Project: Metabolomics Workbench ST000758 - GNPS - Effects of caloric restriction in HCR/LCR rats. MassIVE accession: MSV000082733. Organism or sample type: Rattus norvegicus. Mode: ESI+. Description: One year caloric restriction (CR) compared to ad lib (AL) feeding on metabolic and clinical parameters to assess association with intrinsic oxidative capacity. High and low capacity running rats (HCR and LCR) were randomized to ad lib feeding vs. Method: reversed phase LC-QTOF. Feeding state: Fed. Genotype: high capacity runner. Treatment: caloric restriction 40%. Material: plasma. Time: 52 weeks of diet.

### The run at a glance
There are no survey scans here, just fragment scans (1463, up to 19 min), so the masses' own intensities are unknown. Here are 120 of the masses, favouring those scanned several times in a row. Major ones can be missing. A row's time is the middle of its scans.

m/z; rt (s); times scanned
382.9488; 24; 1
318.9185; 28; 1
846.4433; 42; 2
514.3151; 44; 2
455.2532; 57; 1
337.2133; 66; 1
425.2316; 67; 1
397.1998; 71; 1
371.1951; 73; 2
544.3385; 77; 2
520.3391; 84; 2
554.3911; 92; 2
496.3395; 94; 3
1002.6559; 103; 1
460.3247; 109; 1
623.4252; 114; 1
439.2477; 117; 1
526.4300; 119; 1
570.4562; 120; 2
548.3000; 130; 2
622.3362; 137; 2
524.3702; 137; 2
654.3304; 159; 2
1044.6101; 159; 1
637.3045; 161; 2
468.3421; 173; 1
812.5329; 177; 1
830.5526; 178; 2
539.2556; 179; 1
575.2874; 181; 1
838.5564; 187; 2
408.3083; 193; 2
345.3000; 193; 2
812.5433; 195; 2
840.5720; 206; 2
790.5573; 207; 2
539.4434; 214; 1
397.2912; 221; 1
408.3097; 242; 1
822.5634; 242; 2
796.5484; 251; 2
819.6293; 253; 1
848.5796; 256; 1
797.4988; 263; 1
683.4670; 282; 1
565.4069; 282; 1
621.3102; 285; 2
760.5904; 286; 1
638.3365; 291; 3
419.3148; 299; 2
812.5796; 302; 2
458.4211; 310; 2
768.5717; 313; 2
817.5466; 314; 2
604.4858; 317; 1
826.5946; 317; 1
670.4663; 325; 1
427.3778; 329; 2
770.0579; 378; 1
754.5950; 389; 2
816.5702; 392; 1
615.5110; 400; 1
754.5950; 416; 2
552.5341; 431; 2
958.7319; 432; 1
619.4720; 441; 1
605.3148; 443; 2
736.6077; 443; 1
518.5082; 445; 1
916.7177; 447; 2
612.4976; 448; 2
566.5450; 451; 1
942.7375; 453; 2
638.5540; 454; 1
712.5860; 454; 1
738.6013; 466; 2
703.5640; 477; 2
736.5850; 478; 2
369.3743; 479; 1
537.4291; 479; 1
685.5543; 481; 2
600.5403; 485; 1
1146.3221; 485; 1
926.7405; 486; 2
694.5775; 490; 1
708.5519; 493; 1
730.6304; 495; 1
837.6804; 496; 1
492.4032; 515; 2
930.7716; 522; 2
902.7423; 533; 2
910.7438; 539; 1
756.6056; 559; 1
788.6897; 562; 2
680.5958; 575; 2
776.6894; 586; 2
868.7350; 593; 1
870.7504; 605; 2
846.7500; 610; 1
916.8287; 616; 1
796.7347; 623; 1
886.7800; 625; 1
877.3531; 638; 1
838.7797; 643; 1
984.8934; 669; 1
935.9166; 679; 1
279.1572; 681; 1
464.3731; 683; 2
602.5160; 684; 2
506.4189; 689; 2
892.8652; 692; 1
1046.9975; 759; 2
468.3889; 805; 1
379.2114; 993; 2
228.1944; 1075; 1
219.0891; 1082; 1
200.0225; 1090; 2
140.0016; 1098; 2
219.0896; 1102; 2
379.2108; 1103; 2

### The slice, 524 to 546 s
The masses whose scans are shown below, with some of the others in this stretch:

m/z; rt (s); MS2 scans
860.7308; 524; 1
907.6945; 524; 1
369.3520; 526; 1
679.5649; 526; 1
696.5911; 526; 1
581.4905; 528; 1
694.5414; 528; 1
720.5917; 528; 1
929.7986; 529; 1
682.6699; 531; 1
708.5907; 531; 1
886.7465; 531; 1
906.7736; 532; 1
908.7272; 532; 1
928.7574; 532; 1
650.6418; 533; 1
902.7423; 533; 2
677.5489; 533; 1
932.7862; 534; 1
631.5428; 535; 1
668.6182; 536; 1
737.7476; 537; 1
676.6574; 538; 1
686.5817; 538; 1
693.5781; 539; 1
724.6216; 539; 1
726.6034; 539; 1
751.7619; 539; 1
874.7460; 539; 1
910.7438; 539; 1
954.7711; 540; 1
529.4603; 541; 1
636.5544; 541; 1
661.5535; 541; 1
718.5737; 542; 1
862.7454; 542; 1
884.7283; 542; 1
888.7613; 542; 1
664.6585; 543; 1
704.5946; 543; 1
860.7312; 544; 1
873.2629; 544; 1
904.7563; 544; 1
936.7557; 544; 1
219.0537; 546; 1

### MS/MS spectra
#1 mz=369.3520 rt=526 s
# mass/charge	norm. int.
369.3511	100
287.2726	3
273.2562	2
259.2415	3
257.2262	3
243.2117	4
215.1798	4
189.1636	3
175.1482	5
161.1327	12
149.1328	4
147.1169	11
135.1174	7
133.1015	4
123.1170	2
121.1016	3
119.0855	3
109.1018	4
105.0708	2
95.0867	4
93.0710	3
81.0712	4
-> Composition C27H45+; not identified further.
Fragment ions: 369.3511 C27H45+ precursor; 287.2726 C21H35+ (loss of C6H10); 273.2562 C20H33+ (loss of C7H12); 259.2415 C19H31+ (loss of C8H14); 257.2262 C19H29+ (loss of C8H16); 243.2117 C18H27+ (loss of C9H18); 215.1798 C16H23+ (loss of C11H22); 189.1636 C14H21+ (loss of C13H24); 175.1482 C13H19+ (loss of C14H26); 161.1327 C12H17+; 149.1328 C11H17+; 147.1169 C11H15+; 135.1174 C10H15+; 133.1015 C10H13+; 123.1170 C9H15+; 121.1016 C9H13+; 119.0855 C9H11+; 109.1018 C8H13+; 105.0708 C8H9+; 95.0867 C7H11+; 93.0710 C7H9+; 81.0712 C6H9+

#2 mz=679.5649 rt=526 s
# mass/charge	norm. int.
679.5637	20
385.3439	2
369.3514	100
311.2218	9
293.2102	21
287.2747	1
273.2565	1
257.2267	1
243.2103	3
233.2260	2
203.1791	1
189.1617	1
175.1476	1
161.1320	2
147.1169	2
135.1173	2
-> Composition C45H75O4+; not identified further.
Fragment ions: 679.5637 C45H75O4+ precursor; 369.3514 C27H45+; 311.2218 C18H31O4+; 293.2102 C18H29O3+

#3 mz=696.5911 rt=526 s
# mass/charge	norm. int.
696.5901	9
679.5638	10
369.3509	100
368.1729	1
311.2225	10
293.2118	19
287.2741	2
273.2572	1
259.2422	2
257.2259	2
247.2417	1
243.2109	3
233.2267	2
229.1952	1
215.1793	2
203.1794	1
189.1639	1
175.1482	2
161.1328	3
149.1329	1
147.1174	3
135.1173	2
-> Ion C45H78NO4+, likely [M+NH4]+ of C45H74O4; structure open. Class: Steroids and steroid derivatives.
Fragment ions: 696.5901 C45H78NO4+ precursor; 679.5638 C45H75O4+ (loss of NH3); 369.3509 C27H45+; 311.2225 C18H31O4+; 293.2118 C18H29O3+

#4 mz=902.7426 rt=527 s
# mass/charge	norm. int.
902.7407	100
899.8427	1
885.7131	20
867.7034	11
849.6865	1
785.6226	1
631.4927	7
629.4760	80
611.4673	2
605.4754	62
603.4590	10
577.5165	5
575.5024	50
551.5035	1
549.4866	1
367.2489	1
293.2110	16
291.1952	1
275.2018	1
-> Best ion formula, uncertain: C55H100NO8+.
Fragment ions: 902.7407 C55H100NO8+ precursor; 885.7131 C55H97O8+ (loss of NH3); 867.7034 C55H95O7+ (loss of H2O + NH3); 631.4927 C39H67O6+; 629.4760 C39H65O6+; 605.4754 C37H65O6+; 603.4590 C37H63O6+; 577.5165 C37H69O4+; 575.5024 C37H67O4+; 293.2110 C18H29O3+

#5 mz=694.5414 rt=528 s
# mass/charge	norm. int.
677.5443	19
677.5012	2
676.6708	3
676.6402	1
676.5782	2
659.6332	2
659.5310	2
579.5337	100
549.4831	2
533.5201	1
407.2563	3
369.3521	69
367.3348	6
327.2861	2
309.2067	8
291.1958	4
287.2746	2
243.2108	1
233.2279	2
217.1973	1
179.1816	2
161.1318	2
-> Best ion formula, uncertain: C37H77NO8P+.

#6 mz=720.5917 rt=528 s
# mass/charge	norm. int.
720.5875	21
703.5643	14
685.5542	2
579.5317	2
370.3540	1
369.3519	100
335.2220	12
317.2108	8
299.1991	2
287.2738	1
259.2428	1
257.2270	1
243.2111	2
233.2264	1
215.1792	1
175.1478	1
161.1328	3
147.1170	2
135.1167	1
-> [M+NH4]+ of C47H74O4; best candidate, uncertain: CCCCCC(O)C=CC1C(=O)C=CC1CC=CCCCC(=O)OC1CCC2(C)C(=CCC3C2CCC2(C)C(C(C)CCCC(C)C)CCC32)C1.
Structure candidates for C47H74O4 [M+NH4]+, most likely first: CCCCCC(O)C=CC1C(=O)C=CC1CC=CCCCC(=O)OC1CCC2(C)C(=CCC3C2CCC2(C)C(C(C)CCCC(C)C)CCC32)C1: 0.62; something else: 0.38
Fragment ions: 720.5875 C47H78NO4+ precursor; 703.5643 C47H75O4+ (loss of NH3); 369.3519 C27H45+; 335.2220 C20H31O4+; 317.2108 C20H29O3+

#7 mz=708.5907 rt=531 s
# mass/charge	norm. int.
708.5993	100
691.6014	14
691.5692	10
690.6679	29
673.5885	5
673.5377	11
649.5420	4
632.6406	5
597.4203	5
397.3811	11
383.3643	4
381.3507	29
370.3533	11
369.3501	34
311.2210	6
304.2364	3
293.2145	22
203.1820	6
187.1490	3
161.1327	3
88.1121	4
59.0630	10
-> Neutral losses: NH3 to 691.5692. Low-mass fragments fit 161.1327 C12H17+, 88.1121 C5H14N+.

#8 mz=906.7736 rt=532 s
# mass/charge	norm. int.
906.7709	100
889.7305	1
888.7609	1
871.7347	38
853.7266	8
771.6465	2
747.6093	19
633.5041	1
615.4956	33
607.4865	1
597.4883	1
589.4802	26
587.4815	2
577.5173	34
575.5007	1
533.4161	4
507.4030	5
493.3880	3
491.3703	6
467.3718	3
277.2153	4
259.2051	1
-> Best ion formula, uncertain: C55H104NO8+.
Fragment ions: 906.7709 C55H104NO8+ precursor; 871.7347 C55H99O7+ (loss of H2O + NH3); 853.7266 C55H97O6+ (loss of 2 H2O + NH3); 747.6093 C46H83O7+ (loss of C9H21NO); 589.4802 C37H65O5+; 577.5173 C37H69O4+; 533.4161 C33H57O5+; 507.4030 C31H55O5+; 493.3880 C30H53O5+; 467.3718 C28H51O5+; 277.2153 C18H29O2+

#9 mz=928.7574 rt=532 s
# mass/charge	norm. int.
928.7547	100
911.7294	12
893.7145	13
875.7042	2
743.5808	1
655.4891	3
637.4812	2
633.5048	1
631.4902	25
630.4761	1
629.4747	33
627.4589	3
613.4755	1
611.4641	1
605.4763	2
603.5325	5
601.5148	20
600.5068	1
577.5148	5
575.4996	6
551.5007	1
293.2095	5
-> Composition C55H103NNaO8+; not identified further. Another ion of the same compound would help confirm this.
Fragment ions: 928.7547 C55H103NNaO8+ precursor; 911.7294 C55H100NaO8+ (loss of NH3); 655.4891 C39H68NaO6+; 629.4747 C37H66NaO6+; 627.4589 C37H64NaO6+; 611.4641 C37H64NaO5+

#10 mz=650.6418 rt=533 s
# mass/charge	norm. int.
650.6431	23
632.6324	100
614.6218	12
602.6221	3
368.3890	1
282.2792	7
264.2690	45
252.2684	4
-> [M+H]+ of Cer 18:1;O2/24:0, C42H83NO3 (rule-based lipid annotation).
Fragment ions: 650.6431 C42H84NO3+ precursor; 632.6324 C42H82NO2+ (loss of H2O); 614.6218 C42H80NO+ (loss of 2 H2O); 282.2792 C18H36NO+; 264.2690 C18H34N+; 252.2684 C17H34N+

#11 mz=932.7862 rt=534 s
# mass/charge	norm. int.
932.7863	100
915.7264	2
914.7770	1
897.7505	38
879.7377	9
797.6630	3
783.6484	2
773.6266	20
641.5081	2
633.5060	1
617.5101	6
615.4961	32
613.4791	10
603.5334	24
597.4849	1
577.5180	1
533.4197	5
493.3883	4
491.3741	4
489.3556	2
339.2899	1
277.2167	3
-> Level 3: C57H102O8 | [M+NH4]+ | TG 54:4;O2 or isomer. Sum composition; the individual chains are not resolved.
Fragment ions: 932.7863 C57H106NO8+ precursor; 897.7505 C57H101O7+ (loss of H2O + NH3); 493.3883 C30H53O5+; 491.3741 C30H51O5+; 277.2167 C18H29O2+

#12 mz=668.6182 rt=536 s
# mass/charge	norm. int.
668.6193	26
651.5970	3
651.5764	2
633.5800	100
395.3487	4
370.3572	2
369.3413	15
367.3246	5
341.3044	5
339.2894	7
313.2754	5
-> Ion C41H82NO5+, likely [M+NH4]+ of C41H78O5; structure open.
Fragment ions: 668.6193 C41H82NO5+ precursor; 633.5800 C41H77O4+ (loss of H2O + NH3); 341.3044 C21H41O3+; 339.2894 C21H39O3+; 313.2754 C19H37O3+

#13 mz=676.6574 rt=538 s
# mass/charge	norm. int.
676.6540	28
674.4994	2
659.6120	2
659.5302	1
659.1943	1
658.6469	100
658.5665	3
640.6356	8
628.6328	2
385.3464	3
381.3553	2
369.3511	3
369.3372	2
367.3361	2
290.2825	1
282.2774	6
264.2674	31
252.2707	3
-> The fragments point to ceramide: Cer 18:1;O2/26:1, C44H85NO3, [M+H]+.
Fragment ions: 676.6540 C44H86NO3+ precursor; 658.6469 C44H84NO2+ (loss of H2O); 640.6356 C44H82NO+ (loss of 2 H2O); 282.2774 C18H36NO+; 264.2674 C18H34N+

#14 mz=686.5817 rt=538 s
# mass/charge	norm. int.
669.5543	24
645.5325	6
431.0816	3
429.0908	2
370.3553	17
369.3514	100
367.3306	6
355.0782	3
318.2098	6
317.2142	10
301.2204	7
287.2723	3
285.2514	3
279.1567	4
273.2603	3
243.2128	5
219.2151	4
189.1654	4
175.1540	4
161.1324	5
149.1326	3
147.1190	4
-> Fragments are those of a cholesteryl ester. Mass fits CE 20:6, C47H72O2, as [M+NH4]+.
Fragment ions: 369.3514 C27H45+; 243.2128 C18H27+; 189.1654 C14H21+; 161.1324 C12H17+

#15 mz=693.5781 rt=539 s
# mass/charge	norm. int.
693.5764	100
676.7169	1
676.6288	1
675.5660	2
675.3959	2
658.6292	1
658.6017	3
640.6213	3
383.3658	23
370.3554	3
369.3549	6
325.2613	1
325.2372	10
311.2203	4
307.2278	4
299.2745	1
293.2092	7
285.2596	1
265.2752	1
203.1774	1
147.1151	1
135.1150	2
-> Best ion formula, uncertain: C46H77O4+. Another ion of the same compound would help confirm this.
Fragment ions: 693.5764 C46H77O4+ precursor; 675.5660 C46H75O3+ (loss of H2O); 383.3658 C28H47+; 369.3549 C27H45+; 325.2372 C19H33O4+; 311.2203 C18H31O4+; 307.2278 C19H31O3+; 299.2745 C22H35+; 293.2092 C18H29O3+; 285.2596 C21H33+

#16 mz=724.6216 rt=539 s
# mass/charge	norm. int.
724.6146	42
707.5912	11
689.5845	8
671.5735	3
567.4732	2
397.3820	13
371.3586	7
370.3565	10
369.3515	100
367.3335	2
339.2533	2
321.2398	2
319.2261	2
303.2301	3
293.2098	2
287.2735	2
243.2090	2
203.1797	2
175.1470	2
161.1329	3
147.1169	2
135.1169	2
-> A weak lead: CE 20:3;O2, C47H78O4, [M+NH4]+.
Fragment ions: 689.5845 C47H77O3+ (loss of H2O + NH3); 397.3820 C29H49+; 369.3515 C27H45+

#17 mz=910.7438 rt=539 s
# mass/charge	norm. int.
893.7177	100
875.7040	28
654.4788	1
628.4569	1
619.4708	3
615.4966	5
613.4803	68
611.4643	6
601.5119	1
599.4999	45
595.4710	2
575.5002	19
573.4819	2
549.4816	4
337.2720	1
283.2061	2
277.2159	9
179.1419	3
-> Composition C55H101NNaO7+; not identified further. Another ion of the same compound would help confirm this.
Fragment ions: 893.7177 C55H98NaO7+ (loss of NH3); 611.4643 C37H64NaO5+

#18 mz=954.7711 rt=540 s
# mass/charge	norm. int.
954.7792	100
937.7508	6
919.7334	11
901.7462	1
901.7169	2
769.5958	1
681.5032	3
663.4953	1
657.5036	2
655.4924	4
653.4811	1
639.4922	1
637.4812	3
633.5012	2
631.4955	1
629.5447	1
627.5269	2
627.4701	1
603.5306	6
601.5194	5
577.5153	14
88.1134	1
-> Composition C57H105NNaO8+; not identified further. Another ion of the same compound would help confirm this.
Fragment ions: 954.7792 C57H105NNaO8+ precursor; 937.7508 C57H102NaO8+ (loss of NH3); 769.5958 C46H82NaO7+ (loss of C11H23NO); 681.5032 C41H70NaO6+; 657.5036 C39H70NaO6+; 655.4924 C39H68NaO6+; 653.4811 C39H66NaO6+; 639.4922 C39H68NaO5+; 637.4812 C39H66NaO5+; 629.5447 C39H74NaO4+; 88.1134 C5H14N+

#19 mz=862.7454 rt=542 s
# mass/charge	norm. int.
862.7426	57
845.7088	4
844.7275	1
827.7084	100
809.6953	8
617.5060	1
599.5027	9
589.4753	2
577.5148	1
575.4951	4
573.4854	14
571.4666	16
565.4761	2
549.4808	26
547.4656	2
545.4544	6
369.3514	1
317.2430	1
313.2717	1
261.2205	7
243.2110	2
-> Ion C53H100NO7+, likely [M+NH4]+ of C53H96O7; structure open.
Fragment ions: 862.7426 C53H100NO7+ precursor; 827.7084 C53H95O6+ (loss of H2O + NH3); 573.4854 C37H65O4+; 545.4544 C35H61O4+; 261.2205 C18H29O+

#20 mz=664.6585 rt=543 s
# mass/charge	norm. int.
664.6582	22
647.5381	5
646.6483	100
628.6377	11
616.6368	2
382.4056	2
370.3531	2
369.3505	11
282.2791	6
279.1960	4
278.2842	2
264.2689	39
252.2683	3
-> Lipid: Cer 18:1;O2/25:0 (C43H85NO3, [M+H]+).
Fragment ions: 664.6582 C43H86NO3+ precursor; 646.6483 C43H84NO2+ (loss of H2O); 628.6377 C43H82NO+ (loss of 2 H2O); 282.2791 C18H36NO+; 264.2689 C18H34N+

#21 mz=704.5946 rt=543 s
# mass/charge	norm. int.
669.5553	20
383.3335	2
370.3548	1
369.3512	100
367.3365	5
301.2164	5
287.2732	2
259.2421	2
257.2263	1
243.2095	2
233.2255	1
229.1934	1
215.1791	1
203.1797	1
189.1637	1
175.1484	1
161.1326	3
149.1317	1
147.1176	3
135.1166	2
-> Lipid CE 20:5;O (C47H74O3, [M+NH4]+); chains and positions are not fixed.
Fragment ions: 369.3512 C27H45+; 367.3365 C27H43+; 301.2164 C20H29O2+

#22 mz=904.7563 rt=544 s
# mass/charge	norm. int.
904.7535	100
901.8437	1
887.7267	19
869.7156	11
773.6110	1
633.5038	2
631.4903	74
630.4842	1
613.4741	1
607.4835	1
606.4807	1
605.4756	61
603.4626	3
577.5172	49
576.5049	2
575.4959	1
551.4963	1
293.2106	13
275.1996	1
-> C55H98O8, [M+NH4]+: TG 52:4;O2 or an isomer (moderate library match).
Fragment ions: 904.7535 C55H102NO8+ precursor; 887.7267 C55H99O8+ (loss of NH3); 631.4903 C39H67O6+; 605.4756 C37H65O6+; 603.4626 C37H63O6+; 577.5172 C37H69O4+; 293.2106 C18H29O3+

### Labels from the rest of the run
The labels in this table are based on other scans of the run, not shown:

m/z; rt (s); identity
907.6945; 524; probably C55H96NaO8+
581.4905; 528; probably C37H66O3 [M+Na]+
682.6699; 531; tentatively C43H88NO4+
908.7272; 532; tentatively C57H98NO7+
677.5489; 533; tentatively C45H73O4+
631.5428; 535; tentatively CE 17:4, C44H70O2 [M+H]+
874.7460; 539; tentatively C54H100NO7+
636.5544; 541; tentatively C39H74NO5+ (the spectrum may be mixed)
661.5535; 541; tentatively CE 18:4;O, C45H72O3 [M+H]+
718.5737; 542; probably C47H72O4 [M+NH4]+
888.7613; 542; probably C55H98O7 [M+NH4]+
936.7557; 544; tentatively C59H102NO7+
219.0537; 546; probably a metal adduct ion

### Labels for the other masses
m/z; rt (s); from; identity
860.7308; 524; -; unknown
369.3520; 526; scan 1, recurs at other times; C27H45+ (perhaps background, or a peak's tail)
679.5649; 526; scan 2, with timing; probably [M+H]+ of the molecule that gives 696.5911 (C45H74O4)
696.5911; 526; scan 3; probably C45H74O4 [M+NH4]+
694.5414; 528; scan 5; tentatively C37H77NO8P+
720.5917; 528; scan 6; tentatively CCCCCC(O)C=CC1C(=O)C=CC1CC=CCCCC(=O)OC1CCC2(C)C(=CCC3C2CCC2(C)C(C(C)CCCC(C)C)CCC32)C1, C47H74O4 [M+NH4]+
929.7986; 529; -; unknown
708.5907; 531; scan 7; unknown
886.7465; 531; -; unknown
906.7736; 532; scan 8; tentatively C55H104NO8+
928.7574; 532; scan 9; probably C55H103NNaO8+
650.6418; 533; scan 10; Cer 18:1;O2/24:0, C42H83NO3 [M+H]+
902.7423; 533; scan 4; tentatively C55H100NO8+
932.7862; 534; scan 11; tentatively TG 54:4;O2 or an isomer, C57H102O8 [M+NH4]+
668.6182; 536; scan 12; probably C41H78O5 [M+NH4]+
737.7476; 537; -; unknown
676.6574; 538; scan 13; Cer 18:1;O2/26:1, C44H85NO3 [M+H]+
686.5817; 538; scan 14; CE 20:6, C47H72O2 [M+NH4]+
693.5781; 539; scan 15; tentatively C46H77O4+
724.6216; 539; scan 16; tentatively CE 20:3;O2, C47H78O4 [M+NH4]+
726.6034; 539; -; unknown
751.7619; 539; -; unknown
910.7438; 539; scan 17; probably C55H101NNaO7+
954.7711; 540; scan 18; probably C57H105NNaO8+
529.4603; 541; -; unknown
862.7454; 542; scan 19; probably C53H96O7 [M+NH4]+
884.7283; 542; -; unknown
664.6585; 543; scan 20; Cer 18:1;O2/25:0, C43H85NO3 [M+H]+
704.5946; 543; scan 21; CE 20:5;O, C47H74O3 [M+NH4]+
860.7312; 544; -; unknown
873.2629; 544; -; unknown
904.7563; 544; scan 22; tentatively TG 52:4;O2 or an isomer, C55H98O8 [M+NH4]+

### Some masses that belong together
- At 526 s, 2 masses probably come from one molecule, C45H74O4: 696.5911 [M+NH4]+ and 679.5649 [M+H]+.